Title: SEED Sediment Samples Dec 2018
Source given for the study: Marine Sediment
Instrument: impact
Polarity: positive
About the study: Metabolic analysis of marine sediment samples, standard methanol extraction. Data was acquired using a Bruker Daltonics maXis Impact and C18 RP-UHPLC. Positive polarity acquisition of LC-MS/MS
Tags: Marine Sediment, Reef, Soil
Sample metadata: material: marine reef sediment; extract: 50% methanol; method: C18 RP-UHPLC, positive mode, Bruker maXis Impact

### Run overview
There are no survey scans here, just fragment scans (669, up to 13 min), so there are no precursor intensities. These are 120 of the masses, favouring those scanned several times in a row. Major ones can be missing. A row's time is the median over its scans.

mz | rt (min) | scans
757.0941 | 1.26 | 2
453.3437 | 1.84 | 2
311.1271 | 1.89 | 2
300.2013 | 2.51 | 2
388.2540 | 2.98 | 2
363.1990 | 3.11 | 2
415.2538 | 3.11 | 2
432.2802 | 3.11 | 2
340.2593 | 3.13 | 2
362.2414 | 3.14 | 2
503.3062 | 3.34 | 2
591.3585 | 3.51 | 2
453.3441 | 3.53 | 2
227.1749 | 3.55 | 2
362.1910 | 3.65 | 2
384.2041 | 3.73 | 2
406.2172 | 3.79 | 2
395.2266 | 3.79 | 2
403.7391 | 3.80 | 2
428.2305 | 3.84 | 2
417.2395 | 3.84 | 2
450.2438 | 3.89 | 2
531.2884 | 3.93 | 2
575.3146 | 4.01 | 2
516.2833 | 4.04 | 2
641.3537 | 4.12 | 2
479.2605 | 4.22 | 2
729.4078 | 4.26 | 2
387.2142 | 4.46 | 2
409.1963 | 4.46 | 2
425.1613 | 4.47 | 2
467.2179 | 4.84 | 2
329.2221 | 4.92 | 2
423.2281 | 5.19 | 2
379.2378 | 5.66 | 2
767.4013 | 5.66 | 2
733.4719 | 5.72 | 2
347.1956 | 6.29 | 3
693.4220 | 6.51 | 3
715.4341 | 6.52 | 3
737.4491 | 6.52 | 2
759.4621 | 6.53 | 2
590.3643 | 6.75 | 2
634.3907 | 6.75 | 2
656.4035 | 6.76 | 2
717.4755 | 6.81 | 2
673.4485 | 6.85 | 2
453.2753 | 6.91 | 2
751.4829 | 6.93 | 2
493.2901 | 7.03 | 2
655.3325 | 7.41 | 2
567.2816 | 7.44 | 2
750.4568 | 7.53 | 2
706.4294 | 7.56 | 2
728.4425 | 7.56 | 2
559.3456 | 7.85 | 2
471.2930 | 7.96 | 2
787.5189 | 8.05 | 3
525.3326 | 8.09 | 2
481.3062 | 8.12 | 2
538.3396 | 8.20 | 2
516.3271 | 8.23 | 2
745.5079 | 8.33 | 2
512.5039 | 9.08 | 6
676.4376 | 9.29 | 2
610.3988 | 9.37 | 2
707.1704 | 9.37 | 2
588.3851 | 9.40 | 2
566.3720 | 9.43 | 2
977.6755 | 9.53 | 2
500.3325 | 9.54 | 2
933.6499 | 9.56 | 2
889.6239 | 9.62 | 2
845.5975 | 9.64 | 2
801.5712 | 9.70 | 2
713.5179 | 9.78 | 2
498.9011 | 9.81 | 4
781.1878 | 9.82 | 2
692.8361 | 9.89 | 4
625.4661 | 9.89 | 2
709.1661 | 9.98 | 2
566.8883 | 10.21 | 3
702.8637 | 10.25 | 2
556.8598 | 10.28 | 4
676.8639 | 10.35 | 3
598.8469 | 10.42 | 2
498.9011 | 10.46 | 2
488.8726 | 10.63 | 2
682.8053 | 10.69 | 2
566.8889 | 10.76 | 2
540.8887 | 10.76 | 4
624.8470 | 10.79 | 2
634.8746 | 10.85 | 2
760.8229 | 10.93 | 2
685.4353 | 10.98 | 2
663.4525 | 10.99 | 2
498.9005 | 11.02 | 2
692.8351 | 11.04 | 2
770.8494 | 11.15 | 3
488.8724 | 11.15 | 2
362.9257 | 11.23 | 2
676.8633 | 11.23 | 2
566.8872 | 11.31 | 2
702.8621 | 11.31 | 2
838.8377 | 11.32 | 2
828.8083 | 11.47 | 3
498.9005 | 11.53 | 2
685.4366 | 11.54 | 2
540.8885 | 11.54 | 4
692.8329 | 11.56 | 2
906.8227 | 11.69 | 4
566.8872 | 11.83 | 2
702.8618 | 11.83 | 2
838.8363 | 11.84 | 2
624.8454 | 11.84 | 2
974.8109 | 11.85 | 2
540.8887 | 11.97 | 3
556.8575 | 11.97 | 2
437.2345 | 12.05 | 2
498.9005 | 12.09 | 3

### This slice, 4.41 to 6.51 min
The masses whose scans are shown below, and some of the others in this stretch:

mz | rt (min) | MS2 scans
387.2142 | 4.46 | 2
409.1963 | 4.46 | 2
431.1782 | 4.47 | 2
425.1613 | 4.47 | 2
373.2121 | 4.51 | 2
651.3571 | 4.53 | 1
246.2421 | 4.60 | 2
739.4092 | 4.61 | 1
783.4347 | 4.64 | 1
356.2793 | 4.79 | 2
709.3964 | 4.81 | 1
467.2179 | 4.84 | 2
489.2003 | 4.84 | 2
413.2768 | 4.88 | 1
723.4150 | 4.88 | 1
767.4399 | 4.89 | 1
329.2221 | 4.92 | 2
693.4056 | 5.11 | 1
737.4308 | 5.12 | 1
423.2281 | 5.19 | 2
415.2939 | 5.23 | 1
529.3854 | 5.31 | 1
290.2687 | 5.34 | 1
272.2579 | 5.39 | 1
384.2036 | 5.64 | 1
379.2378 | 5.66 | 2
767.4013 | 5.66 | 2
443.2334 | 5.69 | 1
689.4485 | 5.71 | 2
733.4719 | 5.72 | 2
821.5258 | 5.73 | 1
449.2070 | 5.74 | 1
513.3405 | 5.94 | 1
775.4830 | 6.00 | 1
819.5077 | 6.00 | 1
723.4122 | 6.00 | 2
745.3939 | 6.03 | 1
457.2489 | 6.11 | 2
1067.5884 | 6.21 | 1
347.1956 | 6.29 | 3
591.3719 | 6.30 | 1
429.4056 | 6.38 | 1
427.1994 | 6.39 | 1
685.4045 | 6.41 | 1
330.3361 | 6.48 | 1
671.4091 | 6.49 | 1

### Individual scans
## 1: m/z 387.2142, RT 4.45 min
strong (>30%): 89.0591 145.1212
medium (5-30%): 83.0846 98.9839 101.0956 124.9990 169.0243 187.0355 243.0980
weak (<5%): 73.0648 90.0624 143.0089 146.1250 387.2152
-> [M+H]+ of C16H35O8P, probably bis[2-(2-butoxyethoxy)ethyl] hydrogen phosphate, CCCCOCCOCCOP(=O)(O)OCCOCCOCCCC. Estimated probability 0.70. Class: Organic phosphoric acids and derivatives.
Chance of each structure for C16H35O8P [M+H]+:
bis[2-(2-butoxyethoxy)ethyl] hydrogen phosphate, CCCCOCCOCCOP(=O)(O)OCCOCCOCCCC (0.70)
other (0.30)
Peak assignments:
83.0846: C6H11+
89.0591: C4H9O2+
98.9839: H4O4P+
101.0956: C6H13O+ from *CCOCCCC
124.9990: C2H6O4P+
145.1212: C8H17O2+ from *CCOCCOCCCC
187.0355: C4H12O6P+
243.0980: C8H20O6P+ from *OP(=O)(O)OCCOCCOCCCC
387.2152: C16H36O8P+ precursor

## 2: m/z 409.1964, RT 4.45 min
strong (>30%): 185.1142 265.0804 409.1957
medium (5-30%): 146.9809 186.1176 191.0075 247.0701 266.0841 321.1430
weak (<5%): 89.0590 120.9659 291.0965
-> Elutes with scan 1, and the two masses fit one molecule, C16H35O8P, as [M+H]+ there and [M+Na]+ here. [M+Na]+ of C16H35O8P; best candidate, uncertain: bis[2-(2-butoxyethoxy)ethyl] hydrogen phosphate, CCCCOCCOCCOP(=O)(O)OCCOCCOCCCC. Estimated probability 0.69. Class: Organic phosphoric acids and derivatives.
Chance of each structure for C16H35O8P [M+Na]+:
bis[2-(2-butoxyethoxy)ethyl] hydrogen phosphate, CCCCOCCOCCOP(=O)(O)OCCOCCOCCCC (0.69)
other (0.31)
Peak assignments:
146.9809: C2H5NaO4P+
185.1142: C8H18NaO3+
191.0075: C4H9NaO5P+
247.0701: C8H17NaO5P+
265.0804: C8H19NaO6P+
321.1430: C12H27NaO6P+ loss of C4H8O2
409.1957: C16H35NaO8P+ precursor

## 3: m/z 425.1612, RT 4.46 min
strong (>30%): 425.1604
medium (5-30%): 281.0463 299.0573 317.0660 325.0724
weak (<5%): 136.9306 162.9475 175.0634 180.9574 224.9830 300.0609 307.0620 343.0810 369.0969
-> Reads as metal adduct ion. Estimated probability 0.51.

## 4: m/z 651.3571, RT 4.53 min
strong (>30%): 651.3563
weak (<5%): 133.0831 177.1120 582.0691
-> Ion formula C29H56NaO14+; adduct and structure open. This ion alone may not settle the call.

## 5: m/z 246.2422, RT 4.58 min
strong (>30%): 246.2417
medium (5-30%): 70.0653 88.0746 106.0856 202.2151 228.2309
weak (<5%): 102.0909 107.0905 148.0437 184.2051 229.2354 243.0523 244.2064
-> Ion formula C14H32NO2+; adduct and structure open.

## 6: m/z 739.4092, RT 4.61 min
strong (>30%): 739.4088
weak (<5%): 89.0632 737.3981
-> Ion formula C33H64NaO16+; adduct and structure open. This ion alone may not settle the call.

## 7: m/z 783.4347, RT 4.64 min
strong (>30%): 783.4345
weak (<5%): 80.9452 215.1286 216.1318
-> Ion formula C35H68NaO17+; adduct and structure open. This ion alone may not settle the call.

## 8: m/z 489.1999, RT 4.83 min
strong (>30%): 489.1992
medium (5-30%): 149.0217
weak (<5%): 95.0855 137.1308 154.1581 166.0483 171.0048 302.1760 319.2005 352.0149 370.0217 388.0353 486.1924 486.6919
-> Ion C26H30N2NaO6+, likely [M+Na]+ of C26H30N2O6; structure open. This ion alone may not settle the call. Estimated probability 0.87.
Peak assignments:
95.0855: C7H11+
149.0217: C6H6NaO3+
154.1581: C10H20N+
319.2005: C18H27N2O3+
489.1992: C26H30N2NaO6+ precursor

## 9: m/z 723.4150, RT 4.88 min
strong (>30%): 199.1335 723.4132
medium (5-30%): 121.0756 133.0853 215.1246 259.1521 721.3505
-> Best ion formula, uncertain: C35H63O15+. This scan alone may not settle the call. Estimated probability 0.69.
Peak assignments:
133.0853: C6H13O3+
199.1335: C11H19O3+
723.4132: C35H63O15+ precursor

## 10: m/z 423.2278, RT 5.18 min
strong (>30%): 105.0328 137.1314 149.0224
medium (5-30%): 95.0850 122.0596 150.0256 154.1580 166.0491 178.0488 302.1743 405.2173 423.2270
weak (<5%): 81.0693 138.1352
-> Ion C25H31N2O4+, likely [M+H]+ of C25H30N2O4; structure open. Estimated probability 0.90. Class: Benzene and substituted derivatives.
Peak assignments:
95.0850: C7H11+
105.0328: C7H5O+
122.0596: C7H8NO+
137.1314: C10H17+
149.0224: C8H5O3+
154.1580: C10H20N+
166.0491: C8H8NO3+
178.0488: C9H8NO3+
302.1743: C18H24NO3+
405.2173: C25H29N2O3+ loss of H2O
423.2270: C25H31N2O4+ precursor

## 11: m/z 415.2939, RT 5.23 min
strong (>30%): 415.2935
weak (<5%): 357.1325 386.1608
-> Best ion formula, uncertain: C23H40N2NaO3+. This ion alone may not settle the call.

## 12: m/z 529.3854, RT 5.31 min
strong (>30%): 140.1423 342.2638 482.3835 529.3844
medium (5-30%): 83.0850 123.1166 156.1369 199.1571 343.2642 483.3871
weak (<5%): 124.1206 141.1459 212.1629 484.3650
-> Best ion formula, uncertain: C28H53N2O7+. Estimated probability 0.58.
Peak assignments:
83.0850: C6H11+
123.1166: C9H15+
140.1423: C9H18N+
342.2638: C19H36NO4+
529.3844: C28H53N2O7+ precursor

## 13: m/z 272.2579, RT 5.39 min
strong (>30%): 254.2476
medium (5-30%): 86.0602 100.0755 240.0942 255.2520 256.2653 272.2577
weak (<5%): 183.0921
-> Ion C16H34NO2+, likely [M+H]+ of C16H33NO2; structure open. Estimated probability 0.80.
Chance of each structure for C16H33NO2 [M+H]+:
CCCCCCCCCCCCN1CCOC(O)C1 (in silico) (0.11)
other (0.89)
Peak assignments:
86.0602: C4H8NO+
100.0755: C5H10NO+
254.2476: C16H32NO+ loss of H2O
272.2577: C16H34NO2+ precursor

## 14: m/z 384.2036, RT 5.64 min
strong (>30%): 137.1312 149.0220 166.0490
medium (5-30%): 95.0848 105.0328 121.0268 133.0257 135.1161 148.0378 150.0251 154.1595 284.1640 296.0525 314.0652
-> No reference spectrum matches. Formula: undetermined. Small ions: 135.1161 C10H15+, 95.0848 C7H11+.

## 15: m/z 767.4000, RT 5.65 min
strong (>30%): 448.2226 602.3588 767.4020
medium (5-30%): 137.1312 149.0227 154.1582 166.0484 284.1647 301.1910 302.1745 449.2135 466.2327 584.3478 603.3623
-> Ion C44H55N4O8+, likely [M+H]+ of C44H54N4O8; structure open. Estimated probability 0.81.
Peak assignments:
149.0227: C8H5O3+
154.1582: C10H20N+
166.0484: C6H6N4O2+•
284.1647: C18H22NO2+
301.1910: C18H25N2O2+
302.1745: C18H24NO3+
448.2226: C26H30N3O4+
449.2135: C22H31N3O7+•
466.2327: C26H32N3O5+
584.3478: C36H46N3O4+
602.3588: C36H48N3O5+
767.4020: C44H55N4O8+ precursor

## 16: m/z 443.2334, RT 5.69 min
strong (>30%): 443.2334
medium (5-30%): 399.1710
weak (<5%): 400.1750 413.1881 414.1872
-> Ion formula C28H31N2O3+; adduct and structure open. Estimated probability 0.98. Class: Benzopyrans. This scan alone may not settle the call.
Peak assignments:
399.1710: C25H23N2O3+ loss of C3H8
443.2334: C28H31N2O3+ precursor

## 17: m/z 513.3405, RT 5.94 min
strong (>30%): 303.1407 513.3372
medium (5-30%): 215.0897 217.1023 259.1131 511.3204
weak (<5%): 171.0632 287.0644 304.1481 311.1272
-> Ion C26H50NaO8+, likely [M+Na]+ of C26H50O8; structure open. This scan alone may not settle the call. Estimated probability 0.71.
Peak assignments:
171.0632: C6H12NaO4+
215.0897: C8H16NaO5+
303.1407: C12H24NaO7+
513.3372: C26H50NaO8+ precursor

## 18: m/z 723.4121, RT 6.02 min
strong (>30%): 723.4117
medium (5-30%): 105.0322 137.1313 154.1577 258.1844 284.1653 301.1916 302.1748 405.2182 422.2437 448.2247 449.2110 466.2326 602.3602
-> Ion C43H55N4O6+, likely [M+H]+ of C43H54N4O6; structure open. Estimated probability 0.80.
Peak assignments:
105.0322: C5H3N3+•
137.1313: C10H17+
258.1844: C17H24NO+
301.1916: C18H25N2O2+
302.1748: C18H24NO3+
405.2182: C25H29N2O3+
422.2437: C25H32N3O3+
449.2110: C31H29O3+
466.2326: C26H32N3O5+
723.4117: C43H55N4O6+ precursor

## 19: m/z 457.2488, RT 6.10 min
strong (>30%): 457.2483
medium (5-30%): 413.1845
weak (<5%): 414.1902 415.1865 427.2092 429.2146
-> Ion formula C29H33N2O3+; adduct and structure open. Estimated probability 0.98. Class: Benzopyrans.
Chance of each structure:
CCN(CC)c1ccc2c(-c3ccccc3C(=O)OC)c3ccc(=[N+](CC)CC)cc-3oc2c1 as [M]+ (0.26)
CCN(CC)c1ccc2c(c1)Oc1cc(N(CC)CC)ccc1C21OC(=O)c2cc(C)ccc21 as [M+H]+ (0.04)
other (0.70)
Peak assignments:
413.1845: C26H25N2O3+ loss of C3H8
457.2483: C29H33N2O3+ precursor

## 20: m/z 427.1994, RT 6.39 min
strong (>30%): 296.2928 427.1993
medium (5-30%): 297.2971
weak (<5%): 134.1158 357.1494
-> Ion formula C25H28N2NaO3+; adduct and structure open. This ion alone may not settle the call. Some main peaks are unassigned, so the spectrum may be mixed.

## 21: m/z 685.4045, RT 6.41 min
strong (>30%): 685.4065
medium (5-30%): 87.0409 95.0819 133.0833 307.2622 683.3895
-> Best ion formula, uncertain: C34H63NaO10P+.

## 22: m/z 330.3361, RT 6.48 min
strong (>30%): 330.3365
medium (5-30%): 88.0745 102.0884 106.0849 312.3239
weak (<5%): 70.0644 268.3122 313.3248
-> Ion formula C20H44NO2+; adduct and structure open.

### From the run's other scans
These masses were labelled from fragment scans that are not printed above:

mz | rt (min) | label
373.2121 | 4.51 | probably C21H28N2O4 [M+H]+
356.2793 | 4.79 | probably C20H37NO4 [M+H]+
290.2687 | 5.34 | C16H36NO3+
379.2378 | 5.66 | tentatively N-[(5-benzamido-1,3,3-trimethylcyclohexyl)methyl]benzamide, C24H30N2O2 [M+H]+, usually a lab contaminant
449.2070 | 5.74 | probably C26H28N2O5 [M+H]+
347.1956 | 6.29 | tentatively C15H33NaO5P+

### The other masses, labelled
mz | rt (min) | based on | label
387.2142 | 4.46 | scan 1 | likely bis[2-(2-butoxyethoxy)ethyl] hydrogen phosphate, C16H35O8P [M+H]+, usually a lab contaminant
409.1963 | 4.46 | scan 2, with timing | probably [M+Na]+ of the molecule that gives 387.2142 (C16H35O8P), usually a lab contaminant
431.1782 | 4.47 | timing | probably [M+2Na-H]+ of the molecule that gives 387.2142 (C16H35O8P), usually a lab contaminant
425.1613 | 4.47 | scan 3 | probably a metal adduct ion
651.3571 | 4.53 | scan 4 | probably C29H56NaO14+
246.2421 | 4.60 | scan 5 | probably C14H32NO2+
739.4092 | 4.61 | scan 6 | probably C33H64NaO16+
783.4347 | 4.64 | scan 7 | probably C35H68NaO17+
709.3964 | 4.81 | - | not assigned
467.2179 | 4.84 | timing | probably [M+H]+ of the molecule that gives 489.2003 (C26H30N2O6)
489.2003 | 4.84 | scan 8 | probably C26H30N2O6 [M+Na]+
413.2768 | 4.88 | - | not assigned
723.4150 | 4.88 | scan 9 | tentatively C35H63O15+
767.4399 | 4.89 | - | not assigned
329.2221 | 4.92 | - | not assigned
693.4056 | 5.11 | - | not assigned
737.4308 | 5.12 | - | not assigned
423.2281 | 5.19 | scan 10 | probably C25H30N2O4 [M+H]+
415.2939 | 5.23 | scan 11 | tentatively C23H40N2NaO3+
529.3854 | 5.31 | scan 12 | tentatively C28H53N2O7+
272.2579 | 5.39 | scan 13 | probably C16H33NO2 [M+H]+
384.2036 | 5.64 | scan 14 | not assigned
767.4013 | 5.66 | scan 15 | probably C44H54N4O8 [M+H]+
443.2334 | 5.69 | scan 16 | probably C28H31N2O3+
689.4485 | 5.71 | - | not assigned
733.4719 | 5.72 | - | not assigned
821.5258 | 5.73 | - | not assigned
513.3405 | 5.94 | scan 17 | probably C26H50O8 [M+Na]+
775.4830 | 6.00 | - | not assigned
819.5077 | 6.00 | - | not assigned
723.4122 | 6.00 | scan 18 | probably C43H54N4O6 [M+H]+
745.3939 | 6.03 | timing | probably [M+Na]+ of the molecule that gives 723.4122 (C43H54N4O6)
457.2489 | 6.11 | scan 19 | C29H33N2O3+
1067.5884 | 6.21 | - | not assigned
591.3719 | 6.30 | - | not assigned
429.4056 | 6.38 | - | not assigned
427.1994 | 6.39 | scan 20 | probably C25H28N2NaO3+ (the spectrum may be mixed)
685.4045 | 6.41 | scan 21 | tentatively C34H63NaO10P+
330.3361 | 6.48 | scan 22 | probably C20H44NO2+
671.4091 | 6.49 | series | likely a PEG-type polymer or detergent, in a series with steps of C2H4O

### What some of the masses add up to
- At 4.46 min, 3 masses probably come from one molecule, likely bis[2-(2-butoxyethoxy)ethyl] hydrogen phosphate (C16H35O8P), usually a lab contaminant: 387.2142 [M+H]+, 409.1963 [M+Na]+ and 431.1782 [M+2Na-H]+.
- At 4.84 min, 2 masses probably come from one molecule, C26H30N2O6: 489.2003 [M+Na]+ and 467.2179 [M+H]+.
- At 6.00 min, 2 masses probably come from one molecule, C43H54N4O6: 723.4122 [M+H]+ and 745.3939 [M+Na]+.